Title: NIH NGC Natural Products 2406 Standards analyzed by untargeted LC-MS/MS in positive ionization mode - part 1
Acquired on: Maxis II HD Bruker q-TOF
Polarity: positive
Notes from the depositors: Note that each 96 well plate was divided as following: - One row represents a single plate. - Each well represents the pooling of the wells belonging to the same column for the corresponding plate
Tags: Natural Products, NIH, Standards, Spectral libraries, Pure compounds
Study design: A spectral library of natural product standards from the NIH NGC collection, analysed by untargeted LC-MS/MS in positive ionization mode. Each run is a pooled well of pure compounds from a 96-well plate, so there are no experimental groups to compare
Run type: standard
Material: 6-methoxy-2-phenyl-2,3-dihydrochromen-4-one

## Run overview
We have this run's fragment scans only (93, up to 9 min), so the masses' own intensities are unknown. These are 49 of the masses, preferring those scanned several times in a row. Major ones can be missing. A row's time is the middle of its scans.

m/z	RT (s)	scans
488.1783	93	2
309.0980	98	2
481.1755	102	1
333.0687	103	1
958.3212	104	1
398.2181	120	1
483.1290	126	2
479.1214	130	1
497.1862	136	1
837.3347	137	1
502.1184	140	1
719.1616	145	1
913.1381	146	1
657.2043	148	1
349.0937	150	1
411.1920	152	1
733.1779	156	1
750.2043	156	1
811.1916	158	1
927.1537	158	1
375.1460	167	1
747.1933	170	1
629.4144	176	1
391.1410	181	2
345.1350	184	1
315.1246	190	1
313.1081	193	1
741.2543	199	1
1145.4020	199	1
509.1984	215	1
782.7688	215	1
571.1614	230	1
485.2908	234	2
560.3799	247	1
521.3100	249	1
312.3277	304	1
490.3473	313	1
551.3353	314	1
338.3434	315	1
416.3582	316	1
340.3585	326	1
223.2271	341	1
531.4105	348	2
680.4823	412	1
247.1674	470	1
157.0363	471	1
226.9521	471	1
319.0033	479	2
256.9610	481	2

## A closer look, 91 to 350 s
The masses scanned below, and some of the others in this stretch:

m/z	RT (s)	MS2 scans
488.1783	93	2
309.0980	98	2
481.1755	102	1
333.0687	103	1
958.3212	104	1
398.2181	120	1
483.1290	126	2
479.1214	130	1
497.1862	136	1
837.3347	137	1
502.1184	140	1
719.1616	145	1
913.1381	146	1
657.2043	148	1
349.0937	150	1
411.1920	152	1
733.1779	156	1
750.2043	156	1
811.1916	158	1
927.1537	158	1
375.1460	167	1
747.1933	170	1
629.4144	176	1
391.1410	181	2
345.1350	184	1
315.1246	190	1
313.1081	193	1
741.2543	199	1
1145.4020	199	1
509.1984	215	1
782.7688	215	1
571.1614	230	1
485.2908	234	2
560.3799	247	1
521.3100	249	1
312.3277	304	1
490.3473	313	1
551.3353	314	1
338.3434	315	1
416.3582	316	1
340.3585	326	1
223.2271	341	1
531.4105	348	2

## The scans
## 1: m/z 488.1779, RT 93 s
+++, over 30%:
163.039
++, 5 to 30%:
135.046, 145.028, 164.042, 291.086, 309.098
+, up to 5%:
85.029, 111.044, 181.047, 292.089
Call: C21H30NO12+; most likely C21H26O12 as [M+NH4]+. No structure assigned.
Chance of each structure for C21H26O12 [M+NH4]+: O=C(C=Cc1ccc(O)c(O)c1)OC1C(O)C=CC(OC2OC(CO)C(O)C(O)C2O)C1O (29%); something else (71%)
Fragment ions: m/z 111.044 C6H7O2+; m/z 135.046 C8H7O2+; m/z 145.028 C9H5O2+; m/z 163.039 C9H7O3+; m/z 291.086 C15H15O6+; m/z 309.098 C15H17O7+

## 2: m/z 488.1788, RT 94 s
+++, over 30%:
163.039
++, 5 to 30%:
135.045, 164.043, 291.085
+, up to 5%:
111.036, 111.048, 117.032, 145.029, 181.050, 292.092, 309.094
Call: C21H30NO12+; most likely C21H26O12 as [M+NH4]+. No structure assigned. Likely class: Cinnamic acids and derivatives.
Chance of each structure for C21H26O12 [M+NH4]+: O=C(C=Cc1ccc(O)c(O)c1)OC1C(O)C=CC(OC2OC(CO)C(O)C(O)C2O)C1O (29%); something else (71%)
Fragment ions: m/z 117.032 C8H5O+; m/z 135.045 C8H7O2+; m/z 145.029 C9H5O2+; m/z 163.039 C9H7O3+; m/z 291.085 C15H15O6+

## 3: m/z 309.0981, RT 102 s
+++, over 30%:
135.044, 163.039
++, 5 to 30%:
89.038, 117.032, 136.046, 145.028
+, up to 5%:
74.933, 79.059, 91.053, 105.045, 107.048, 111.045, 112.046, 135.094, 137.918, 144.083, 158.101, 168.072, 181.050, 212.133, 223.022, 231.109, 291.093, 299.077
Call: Composition C15H17O7+; not identified further.
Fragment ions: m/z 89.038 C7H5+; m/z 91.053 C7H7+; m/z 107.048 C7H7O+; m/z 111.045 C6H7O2+; m/z 117.032 C8H5O+; m/z 135.044 C8H7O2+; m/z 145.028 C9H5O2+; m/z 163.039 C9H7O3+; m/z 181.050 C9H9O4+

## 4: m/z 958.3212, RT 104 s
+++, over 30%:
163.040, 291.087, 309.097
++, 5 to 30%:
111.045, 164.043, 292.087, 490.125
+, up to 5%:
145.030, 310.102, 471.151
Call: Ion formula probably C42H56NO24+. This ion alone may not settle the call.
Fragment ions: m/z 111.045 C6H7O2+; m/z 163.040 C9H7O3+; m/z 291.087 C15H15O6+; m/z 292.087 C7H18NO11+; m/z 309.097 C15H17O7+

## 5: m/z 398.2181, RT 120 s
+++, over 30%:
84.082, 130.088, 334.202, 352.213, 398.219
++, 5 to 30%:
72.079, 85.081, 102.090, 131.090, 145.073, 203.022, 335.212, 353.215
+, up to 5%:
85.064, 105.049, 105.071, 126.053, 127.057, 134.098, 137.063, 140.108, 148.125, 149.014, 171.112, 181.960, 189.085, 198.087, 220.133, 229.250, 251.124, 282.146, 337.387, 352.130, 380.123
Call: Ion formula probably C20H32NO7+.
Fragment ions: m/z 72.079 C4H10N+; m/z 84.082 C5H10N+; m/z 85.064 C5H9O+; m/z 102.090 C5H12NO+; m/z 105.071 C8H9+; m/z 130.088 C6H12NO2+; m/z 140.108 C8H14NO+; m/z 334.202 C19H28NO4+ (loss of CH2O2 + H2O); m/z 352.213 C19H30NO5+ (loss of CH2O2); m/z 398.219 C20H32NO7+ precursor

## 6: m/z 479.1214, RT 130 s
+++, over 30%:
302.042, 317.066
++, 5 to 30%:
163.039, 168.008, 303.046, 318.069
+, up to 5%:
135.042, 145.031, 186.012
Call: Composition C22H23O12+; not identified further.
Fragment ions: m/z 163.039 C9H7O3+; m/z 317.066 C16H13O7+

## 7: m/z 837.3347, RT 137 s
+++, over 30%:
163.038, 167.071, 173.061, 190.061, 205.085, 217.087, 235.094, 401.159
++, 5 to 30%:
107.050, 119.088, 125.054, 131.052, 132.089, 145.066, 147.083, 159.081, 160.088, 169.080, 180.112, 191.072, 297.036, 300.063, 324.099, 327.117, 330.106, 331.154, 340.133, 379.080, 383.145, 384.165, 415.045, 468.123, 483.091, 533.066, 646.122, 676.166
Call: Ion formula probably C44H53O16+.
Fragment ions: m/z 107.050 C7H7O+; m/z 145.066 C10H9O+; m/z 159.081 C11H11O+; m/z 163.038 C9H7O3+; m/z 167.071 C9H11O3+; m/z 173.061 C11H9O2+; m/z 191.072 C11H11O3+; m/z 205.085 C12H13O3+; m/z 217.087 C13H13O3+; m/z 235.094 C13H15O4+; m/z 327.117 C26H15+; m/z 331.154 C19H23O5+; m/z 379.080 C21H15O7+; m/z 401.159 C22H25O7+; m/z 483.091 C24H19O11+; m/z 533.066 C27H17O12+

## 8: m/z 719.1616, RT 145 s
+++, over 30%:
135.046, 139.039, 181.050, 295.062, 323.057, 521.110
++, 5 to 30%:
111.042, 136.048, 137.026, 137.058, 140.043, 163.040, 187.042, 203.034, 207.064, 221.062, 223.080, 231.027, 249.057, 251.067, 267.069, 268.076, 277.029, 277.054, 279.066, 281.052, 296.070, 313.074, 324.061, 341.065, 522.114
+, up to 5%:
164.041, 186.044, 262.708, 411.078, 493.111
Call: [M+H]+ of C36H30O16; probably Salvianolic acid B, O=C(C=Cc1ccc(O)c2c1C(C(=O)OC(Cc1ccc(O)c(O)c1)C(=O)O)C(c1ccc(O)c(O)c1)O2)OC(Cc1ccc(O)c(O)c1)C(=O)O or a near isomer.
Chance of each structure for C36H30O16 [M+H]+: Salvianolic acid B, O=C(C=Cc1ccc(O)c2c1C(C(=O)OC(Cc1ccc(O)c(O)c1)C(=O)O)C(c1ccc(O)c(O)c1)O2)OC(Cc1ccc(O)c(O)c1)C(=O)O (28%); O=C(C=Cc1cc(O)c2c(c1)C(C(=O)OC(Cc1ccc(O)c(O)c1)C(=O)O)C(c1ccc(O)c(O)c1)O2)OC(Cc1ccc(O)c(O)c1)C(=O)O (4%); something else (68%)
Fragment ions: m/z 111.042 C6H7O2+; m/z 135.046 C8H7O2+; m/z 139.039 C7H7O3+; m/z 163.040 C9H7O3+; m/z 181.050 C9H9O4+; m/z 203.034 C11H7O4+; m/z 207.064 C11H11O4+; m/z 223.080 C8H15O7+; m/z 231.027 C12H7O5+; m/z 249.057 C16H9O3+; m/z 251.067 C16H11O3+; m/z 267.069 C9H15O9+; m/z 277.054 C10H13O9+; m/z 279.066 C17H11O4+; m/z 281.052 C9H13O10+; m/z 295.062 C17H11O5+; m/z 341.065 C18H13O7+; m/z 411.078 C14H19O14+

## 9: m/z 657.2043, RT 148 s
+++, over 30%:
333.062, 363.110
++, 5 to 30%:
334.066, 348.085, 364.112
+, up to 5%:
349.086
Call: Ion formula probably C29H37O17+.
Chance of each structure for C29H36O17 [M+H]+: COc1cc(OC)c2oc3c(OC)c(OC)c(OC)c(OC4OC(COC5OCC(O)C(O)C5O)C(O)C(O)C4O)c3c(=O)c2c1 (11%); COc1cc(OC2OC(COC3OCC(O)C(O)C3O)C(O)C(O)C2O)c2c(=O)c3c(OC)c(OC)c(OC)c(OC)c3oc2c1 (4%); something else (85%)
Fragment ions: m/z 333.062 C16H13O8+

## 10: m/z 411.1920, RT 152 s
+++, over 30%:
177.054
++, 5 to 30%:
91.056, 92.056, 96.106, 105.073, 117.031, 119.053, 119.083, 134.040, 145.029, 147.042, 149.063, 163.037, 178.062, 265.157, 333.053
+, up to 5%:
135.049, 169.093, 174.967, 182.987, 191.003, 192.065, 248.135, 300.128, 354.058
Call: [M+H]+ of C23H26N2O5, probably COc1cc(C=CC(=O)NCCCCNC(=O)C=Cc2ccc(O)cc2)ccc1O. Likely class: Cinnamic acids and derivatives.
Chance of each structure for C23H26N2O5 [M+H]+: COc1cc(C=CC(=O)NCCCCNC(=O)C=Cc2ccc(O)cc2)ccc1O (75%); something else (25%)
Fragment ions: m/z 91.056 C7H7+ benzyl/tropylium; m/z 117.031 C3H5N2O3+; m/z 119.083 C4H11N2O2+; m/z 145.029 C9H5O2+; m/z 147.042 C9H7O2+ coumaroyl acylium; m/z 163.037 C9H7O3+ caffeoyl acylium; m/z 177.054 C10H9O3+ feruloyl acylium

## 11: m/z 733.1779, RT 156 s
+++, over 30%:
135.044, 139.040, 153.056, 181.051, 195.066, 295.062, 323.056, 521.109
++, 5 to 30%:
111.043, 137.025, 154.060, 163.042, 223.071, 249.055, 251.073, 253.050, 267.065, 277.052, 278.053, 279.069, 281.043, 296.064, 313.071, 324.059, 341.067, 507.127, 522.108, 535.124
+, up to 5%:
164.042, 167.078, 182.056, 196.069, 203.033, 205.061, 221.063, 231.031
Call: [M+H]+ of C37H32O16; probably 9'''-Methyl salvianolate B, COC(=O)C(Cc1ccc(O)c(O)c1)OC(=O)C=Cc1ccc(O)c2c1C(C(=O)OC(Cc1ccc(O)c(O)c1)C(=O)O)C(c1ccc(O)c(O)c1)O2 or a near isomer.
Chance of each structure for C37H32O16 [M+H]+: 9'''-Methyl salvianolate B, COC(=O)C(Cc1ccc(O)c(O)c1)OC(=O)C=Cc1ccc(O)c2c1C(C(=O)OC(Cc1ccc(O)c(O)c1)C(=O)O)C(c1ccc(O)c(O)c1)O2 (39%); 9''-Methyl salvianolate B, COC(=O)C(Cc1ccc(O)c(O)c1)OC(=O)C1c2c(C=CC(=O)OC(Cc3ccc(O)c(O)c3)C(=O)O)ccc(O)c2OC1c1ccc(O)c(O)c1 (12%); O=C(C=Cc1ccc(O)c2c1C(C(=O)OCC(Cc1ccc(O)c(O)c1)C(=O)O)C(c1ccc(O)c(O)c1)O2)OC(Cc1ccc(O)c(O)c1)C(=O)O (3%); something else (46%)
Fragment ions: m/z 111.043 C6H7O2+; m/z 135.044 C8H7O2+; m/z 137.025 C7H5O3+; m/z 139.040 C7H7O3+; m/z 153.056 C8H9O3+; m/z 181.051 C9H9O4+; m/z 195.066 C10H11O4+; m/z 203.033 C11H7O4+; m/z 231.031 C12H7O5+; m/z 249.055 C16H9O3+; m/z 253.050 C15H9O4+; m/z 267.065 C16H11O4+; m/z 277.052 C17H9O4+; m/z 279.069 C10H15O9+; m/z 281.043 C16H9O5+; m/z 295.062 C17H11O5+; m/z 313.071 C17H13O6+; m/z 323.056 C18H11O6+; m/z 341.067 C18H13O7+

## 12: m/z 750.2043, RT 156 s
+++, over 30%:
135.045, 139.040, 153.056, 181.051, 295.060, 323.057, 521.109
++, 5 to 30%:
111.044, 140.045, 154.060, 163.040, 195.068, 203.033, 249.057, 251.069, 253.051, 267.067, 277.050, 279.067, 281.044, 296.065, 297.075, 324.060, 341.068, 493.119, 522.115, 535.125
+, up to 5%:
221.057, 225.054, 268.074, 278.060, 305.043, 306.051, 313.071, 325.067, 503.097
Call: Elutes with scan 11, and together they fit one molecule, C37H32O16, as [M+H]+ there and [M+NH4]+ here. That would make the ion C37H36NO16+.
Chance of each structure for C37H32O16 [M+NH4]+: 9'''-Methyl salvianolate B, COC(=O)C(Cc1ccc(O)c(O)c1)OC(=O)C=Cc1ccc(O)c2c1C(C(=O)OC(Cc1ccc(O)c(O)c1)C(=O)O)C(c1ccc(O)c(O)c1)O2 (10%); 9''-Methyl salvianolate B, COC(=O)C(Cc1ccc(O)c(O)c1)OC(=O)C1c2c(C=CC(=O)OC(Cc3ccc(O)c(O)c3)C(=O)O)ccc(O)c2OC1c1ccc(O)c(O)c1 (4%); something else (86%)
Fragment ions: m/z 111.044 C6H7O2+; m/z 135.045 C8H7O2+; m/z 139.040 C7H7O3+; m/z 153.056 C8H9O3+; m/z 163.040 C9H7O3+; m/z 181.051 C9H9O4+; m/z 203.033 C11H7O4+; m/z 251.069 C16H11O3+; m/z 253.051 C15H9O4+; m/z 267.067 C16H11O4+; m/z 277.050 C17H9O4+; m/z 279.067 C17H11O4+; m/z 281.044 C16H9O5+; m/z 295.060 C17H11O5+; m/z 297.075 C17H13O5+; m/z 313.071 C17H13O6+; m/z 493.119 C19H25O15+

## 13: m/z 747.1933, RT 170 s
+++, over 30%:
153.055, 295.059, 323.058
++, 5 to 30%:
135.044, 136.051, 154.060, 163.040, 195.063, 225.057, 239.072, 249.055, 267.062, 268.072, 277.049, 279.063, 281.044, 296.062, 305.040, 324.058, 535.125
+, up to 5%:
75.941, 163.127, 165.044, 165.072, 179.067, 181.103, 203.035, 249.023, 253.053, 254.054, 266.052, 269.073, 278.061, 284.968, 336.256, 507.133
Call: [M+H]+ of C38H34O16; best candidate, uncertain: Dimethyl lithospermate B, COC(=O)C(Cc1ccc(O)c(O)c1)OC(=O)C=Cc1ccc(O)c2c1C(C(=O)OC(Cc1ccc(O)c(O)c1)C(=O)OC)C(c1ccc(O)c(O)c1)O2.
Chance of each structure for C38H34O16 [M+H]+: Dimethyl lithospermate B, COC(=O)C(Cc1ccc(O)c(O)c1)OC(=O)C=Cc1ccc(O)c2c1C(C(=O)OC(Cc1ccc(O)c(O)c1)C(=O)OC)C(c1ccc(O)c(O)c1)O2 (55%); CCOC(=O)C(Cc1ccc(O)c(O)c1)OC(=O)C=Cc1ccc(O)c2c1C(C(=O)OC(Cc1ccc(O)c(O)c1)C(=O)O)C(c1ccc(O)c(O)c1)O2 (4%); something else (41%)
Fragment ions: m/z 135.044 C8H7O2+; m/z 153.055 C8H9O3+; m/z 163.040 C9H7O3+; m/z 195.063 C10H11O4+; m/z 225.057 C14H9O3+; m/z 239.072 C15H11O3+; m/z 249.055 C16H9O3+; m/z 267.062 C16H11O4+; m/z 277.049 C17H9O4+; m/z 279.063 C17H11O4+; m/z 281.044 C16H9O5+; m/z 295.059 C17H11O5+

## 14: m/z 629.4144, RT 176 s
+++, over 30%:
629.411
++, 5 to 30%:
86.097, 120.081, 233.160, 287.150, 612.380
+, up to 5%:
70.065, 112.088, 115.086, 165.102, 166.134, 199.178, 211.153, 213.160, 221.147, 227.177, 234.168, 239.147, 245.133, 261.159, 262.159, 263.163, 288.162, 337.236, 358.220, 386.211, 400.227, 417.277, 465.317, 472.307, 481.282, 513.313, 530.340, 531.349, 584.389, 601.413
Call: Tentatively Plactin C, CCC(C)C1NC(=O)C(CC(C)C)NC(=O)C(C(C)C)NC(=O)C(CCCNC(=N)N)NC(=O)C(Cc2ccccc2)NC1=O or a related isomer (C32H52N8O5, [M+H]+). Likely class: Carboxylic acids and derivatives.
Chance of each structure for C32H52N8O5 [M+H]+: Plactin C, CCC(C)C1NC(=O)C(CC(C)C)NC(=O)C(C(C)C)NC(=O)C(CCCNC(=N)N)NC(=O)C(Cc2ccccc2)NC1=O (32%); CC(C)CC1NC(=O)C(Cc2ccccc2)NC(=O)C(CCCNC(=N)N)NC(=O)C(C(C)C)NC(=O)C(CC(C)C)NC1=O (in silico) (4%); something else (64%)
Fragment ions: m/z 70.065 C4H8N+; m/z 86.097 C5H12N+; m/z 115.086 C5H11N2O+; m/z 120.081 C8H10N+; m/z 165.102 C9H13N2O+; m/z 166.134 C9H16N3+; m/z 213.160 C11H21N2O2+; m/z 233.160 C9H21N4O3+; m/z 239.147 C6H19N6O4+; m/z 287.150 C15H19N4O2+; m/z 288.162 C17H22NO3+; m/z 481.282 C27H37N4O4+; m/z 584.389 C31H50N7O4+ (loss of CH3NO); m/z 601.413 C31H53N8O4+ (loss of CO); m/z 612.380 C32H50N7O5+ (loss of NH3); m/z 629.411 C32H53N8O5+ precursor

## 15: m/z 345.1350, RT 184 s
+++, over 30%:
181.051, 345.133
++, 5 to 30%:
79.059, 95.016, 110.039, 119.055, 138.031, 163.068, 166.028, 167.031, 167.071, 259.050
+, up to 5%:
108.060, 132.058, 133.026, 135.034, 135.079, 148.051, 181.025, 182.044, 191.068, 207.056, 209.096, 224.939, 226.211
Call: C19H21O6+; most likely C19H20O6 as [M+H]+. No structure assigned.
Chance of each structure for C19H20O6 [M+H]+: Cerasidin, COc1ccc(C=CC(=O)c2c(O)cc(OC)cc2OC)c(OC)c1 (13%); COc1ccc(C=CC(=O)c2ccc(OC)c(OC)c2O)cc1OC (12%); COc1ccc(C=CC(=O)c2cc(OC)c(OC)cc2O)c(OC)c1 (9%); COc1cccc(OC)c1C=CC(=O)c1ccc(OC)c(OC)c1O (5%); COCOc1ccc(C=CC(=O)c2c(O)cc(OC)cc2OC)cc1 (4%); something else (57%)
Fragment ions: m/z 167.071 C9H11O3+; m/z 181.051 C9H9O4+; m/z 209.096 C15H13O+; m/z 345.133 C19H21O6+ precursor

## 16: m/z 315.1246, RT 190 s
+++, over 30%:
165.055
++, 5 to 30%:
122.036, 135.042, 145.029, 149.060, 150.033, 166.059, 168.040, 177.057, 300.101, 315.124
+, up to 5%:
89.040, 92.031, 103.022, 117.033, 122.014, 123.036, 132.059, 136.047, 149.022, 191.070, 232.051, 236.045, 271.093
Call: C18H19O5+; most likely C18H18O5 as [M+H]+. No structure assigned.
Chance of each structure for C18H18O5 [M+H]+: COc1ccc(C(=O)C=Cc2ccc(O)c(OC)c2)c(OC)c1 (15%); COc1ccc(C(=O)C=Cc2ccc(O)cc2OC)c(OC)c1 (7%); COc1ccc(C=CC(=O)c2ccc(OC)cc2OC)c(O)c1 (7%); COc1ccc(C(=O)C=Cc2ccc(OC)c(O)c2)c(OC)c1 (in silico) (3%); something else (68%)
Fragment ions: m/z 117.033 C8H5O+; m/z 145.029 C9H5O2+; m/z 149.060 C9H9O2+; m/z 165.055 C9H9O3+; m/z 191.070 C11H11O3+; m/z 315.124 C18H19O5+ precursor

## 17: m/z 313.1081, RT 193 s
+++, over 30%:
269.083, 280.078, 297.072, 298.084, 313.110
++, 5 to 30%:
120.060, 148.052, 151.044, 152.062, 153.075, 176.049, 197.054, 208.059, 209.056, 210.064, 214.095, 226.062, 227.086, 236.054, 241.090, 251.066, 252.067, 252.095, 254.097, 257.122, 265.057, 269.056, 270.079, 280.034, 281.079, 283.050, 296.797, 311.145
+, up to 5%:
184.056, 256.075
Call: Composition C18H17O5+; not identified further.

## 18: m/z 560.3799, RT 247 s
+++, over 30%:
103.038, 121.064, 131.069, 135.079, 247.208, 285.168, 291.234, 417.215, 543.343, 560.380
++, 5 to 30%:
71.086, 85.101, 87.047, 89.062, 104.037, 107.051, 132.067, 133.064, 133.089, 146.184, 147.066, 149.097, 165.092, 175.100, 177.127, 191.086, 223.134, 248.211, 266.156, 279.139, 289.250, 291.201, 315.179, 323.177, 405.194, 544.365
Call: Composition C29H54NO9+; not identified further.
Fragment ions: m/z 71.086 C5H11+; m/z 85.101 C6H13+; m/z 89.062 C4H9O2+; m/z 103.038 C4H7O3+; m/z 121.064 C8H9O+; m/z 131.069 C6H11O3+; m/z 133.064 C9H9O+; m/z 135.079 C9H11O+; m/z 147.066 C6H11O4+; m/z 149.097 C10H13O+; m/z 165.092 C10H13O2+; m/z 177.127 C12H17O+; m/z 191.086 C15H11+; m/z 223.134 C13H19O3+; m/z 247.208 C17H27O+; m/z 266.156 C18H20NO+; m/z 279.139 C19H19O2+; m/z 285.168 C15H25O5+; m/z 289.250 C20H33O+; m/z 291.234 C19H31O2+; m/z 315.179 C16H27O6+; m/z 417.215 C20H33O9+; m/z 560.380 C29H54NO9+ precursor

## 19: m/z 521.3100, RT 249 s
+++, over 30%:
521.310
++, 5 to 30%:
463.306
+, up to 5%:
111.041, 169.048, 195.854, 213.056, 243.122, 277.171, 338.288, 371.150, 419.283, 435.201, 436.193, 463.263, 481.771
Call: Tentatively CCCCCCCCCc1ccc(OCCOCCOCCOCCOCCOCC(=O)O)cc1 or a related isomer (C27H46O8, [M+Na]+). This ion alone may not settle the call.
Fragment ions: m/z 111.041 C4H8NaO2+; m/z 213.056 C13H9O3+; m/z 419.283 C25H39O5+; m/z 435.201 C21H32NaO8+ (loss of C6H14); m/z 463.263 C24H40NaO7+ (loss of C3H6O); m/z 521.310 C27H46NaO8+ precursor

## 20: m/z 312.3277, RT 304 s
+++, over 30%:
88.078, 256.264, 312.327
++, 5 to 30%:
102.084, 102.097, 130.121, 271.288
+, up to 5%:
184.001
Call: Ion formula probably C20H42NO+.
Chance of each structure for C20H41NO [M+H]+: N-butylhexadecanamide, CCCCCCCCCCCCCCCC(=O)NCCCC (43%); something else (57%)
Fragment ions: m/z 88.078 C4H10NO+; m/z 130.121 C7H16NO+; m/z 256.264 C16H34NO+ (loss of C4H8); m/z 312.327 C20H42NO+ precursor

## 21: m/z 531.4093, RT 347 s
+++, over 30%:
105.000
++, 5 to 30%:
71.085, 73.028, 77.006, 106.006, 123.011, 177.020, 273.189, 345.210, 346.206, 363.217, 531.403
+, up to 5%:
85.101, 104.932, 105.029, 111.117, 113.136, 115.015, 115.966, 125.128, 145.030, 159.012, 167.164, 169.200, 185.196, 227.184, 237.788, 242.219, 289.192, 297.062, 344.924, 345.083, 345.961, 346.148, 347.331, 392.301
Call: C30H59O5S+; most likely C30H58O5S as [M+H]+. No structure assigned.
Chance of each structure for C30H58O5S [M+H]+: Didodecyl 3,3'-sulphinylbispropionate, CCCCCCCCCCCCOC(=O)CC[S+]([O-])CCC(=O)OCCCCCCCCCCCC (44%); CCCCCCCCCCCCOC(=O)CCSCCC(=O)OCCCCCCC(O)CCCCC (4%); CCCCCCCCCCCCOC(=O)CCSCC(O)C(=O)OCCCCCCCCCCCC (3%); CCCCCCCCCCCCOC(=O)CCSCCC(=O)OCCCCCCCCCCCCO (in silico) (3%); something else (46%)
Fragment ions: m/z 71.085 C5H11+; m/z 73.028 C3H5O2+; m/z 77.006 C2H5OS+; m/z 105.000 C3H5O2S+; m/z 123.011 C3H7O3S+; m/z 273.189 C15H29O2S+; m/z 345.210 C18H33O4S+; m/z 363.217 C18H35O5S+; m/z 531.403 C30H59O5S+ precursor

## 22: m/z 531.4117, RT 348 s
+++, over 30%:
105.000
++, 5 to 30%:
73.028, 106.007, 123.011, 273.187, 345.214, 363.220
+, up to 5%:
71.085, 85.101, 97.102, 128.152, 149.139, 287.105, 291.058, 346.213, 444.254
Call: C30H59O5S+; most likely C30H58O5S as [M+H]+. No structure assigned.
Chance of each structure for C30H58O5S [M+H]+: Didodecyl 3,3'-sulphinylbispropionate, CCCCCCCCCCCCOC(=O)CC[S+]([O-])CCC(=O)OCCCCCCCCCCCC (44%); CCCCCCCCCCCCOC(=O)CCSCCC(=O)OCCCCCCC(O)CCCCC (4%); CCCCCCCCCCCCOC(=O)CCSCC(O)C(=O)OCCCCCCCCCCCC (3%); CCCCCCCCCCCCOC(=O)CCSCCC(=O)OCCCCCCCCCCCCO (in silico) (3%); something else (46%)
Fragment ions: m/z 71.085 C5H11+; m/z 73.028 C3H5O2+; m/z 105.000 C3H5O2S+; m/z 123.011 C3H7O3S+; m/z 363.220 C18H35O5S+

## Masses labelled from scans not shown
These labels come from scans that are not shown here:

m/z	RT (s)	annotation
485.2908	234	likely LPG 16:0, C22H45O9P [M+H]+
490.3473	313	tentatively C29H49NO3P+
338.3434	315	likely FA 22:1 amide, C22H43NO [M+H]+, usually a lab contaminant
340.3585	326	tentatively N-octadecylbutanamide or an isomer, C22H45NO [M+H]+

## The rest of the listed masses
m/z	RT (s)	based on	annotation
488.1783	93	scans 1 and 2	probably C21H26O12 [M+NH4]+
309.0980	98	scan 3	C15H17O7+
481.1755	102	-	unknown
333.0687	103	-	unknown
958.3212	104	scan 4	tentatively C42H56NO24+
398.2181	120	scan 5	tentatively C20H32NO7+
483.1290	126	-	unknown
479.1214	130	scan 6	C22H23O12+
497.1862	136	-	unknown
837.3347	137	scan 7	tentatively C44H53O16+
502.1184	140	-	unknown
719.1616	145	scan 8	likely Salvianolic acid B or an isomer, C36H30O16 [M+H]+
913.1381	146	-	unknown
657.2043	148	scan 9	tentatively C29H37O17+
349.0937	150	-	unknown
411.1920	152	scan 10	likely COc1cc(C=CC(=O)NCCCCNC(=O)C=Cc2ccc(O)cc2)ccc1O, C23H26N2O5 [M+H]+
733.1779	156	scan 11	likely 9'''-Methyl salvianolate B or an isomer, C37H32O16 [M+H]+
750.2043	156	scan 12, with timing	probably [M+NH4]+ of the molecule that gives 733.1779 (likely 9'''-Methyl salvianolate B or an isomer)
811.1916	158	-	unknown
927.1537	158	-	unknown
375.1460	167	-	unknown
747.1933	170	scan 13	tentatively Dimethyl lithospermate B, C38H34O16 [M+H]+
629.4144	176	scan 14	tentatively Plactin C or an isomer, C32H52N8O5 [M+H]+
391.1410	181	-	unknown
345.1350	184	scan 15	probably C19H20O6 [M+H]+
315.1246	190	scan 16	probably C18H18O5 [M+H]+
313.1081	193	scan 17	probably C18H17O5+
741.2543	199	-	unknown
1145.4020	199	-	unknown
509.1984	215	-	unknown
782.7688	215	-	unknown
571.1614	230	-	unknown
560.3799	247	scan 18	C29H54NO9+
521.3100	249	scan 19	tentatively CCCCCCCCCc1ccc(OCCOCCOCCOCCOCCOCC(=O)O)cc1 or an isomer, C27H46O8 [M+Na]+, usually a lab contaminant
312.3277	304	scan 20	tentatively C20H42NO+
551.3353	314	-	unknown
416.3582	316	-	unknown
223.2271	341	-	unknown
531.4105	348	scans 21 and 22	probably C30H58O5S [M+H]+

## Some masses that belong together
- At 156 s, 2 masses probably come from one molecule, likely 9'''-Methyl salvianolate B or an isomer (C37H32O16): 733.1779 [M+H]+ and 750.2043 [M+NH4]+.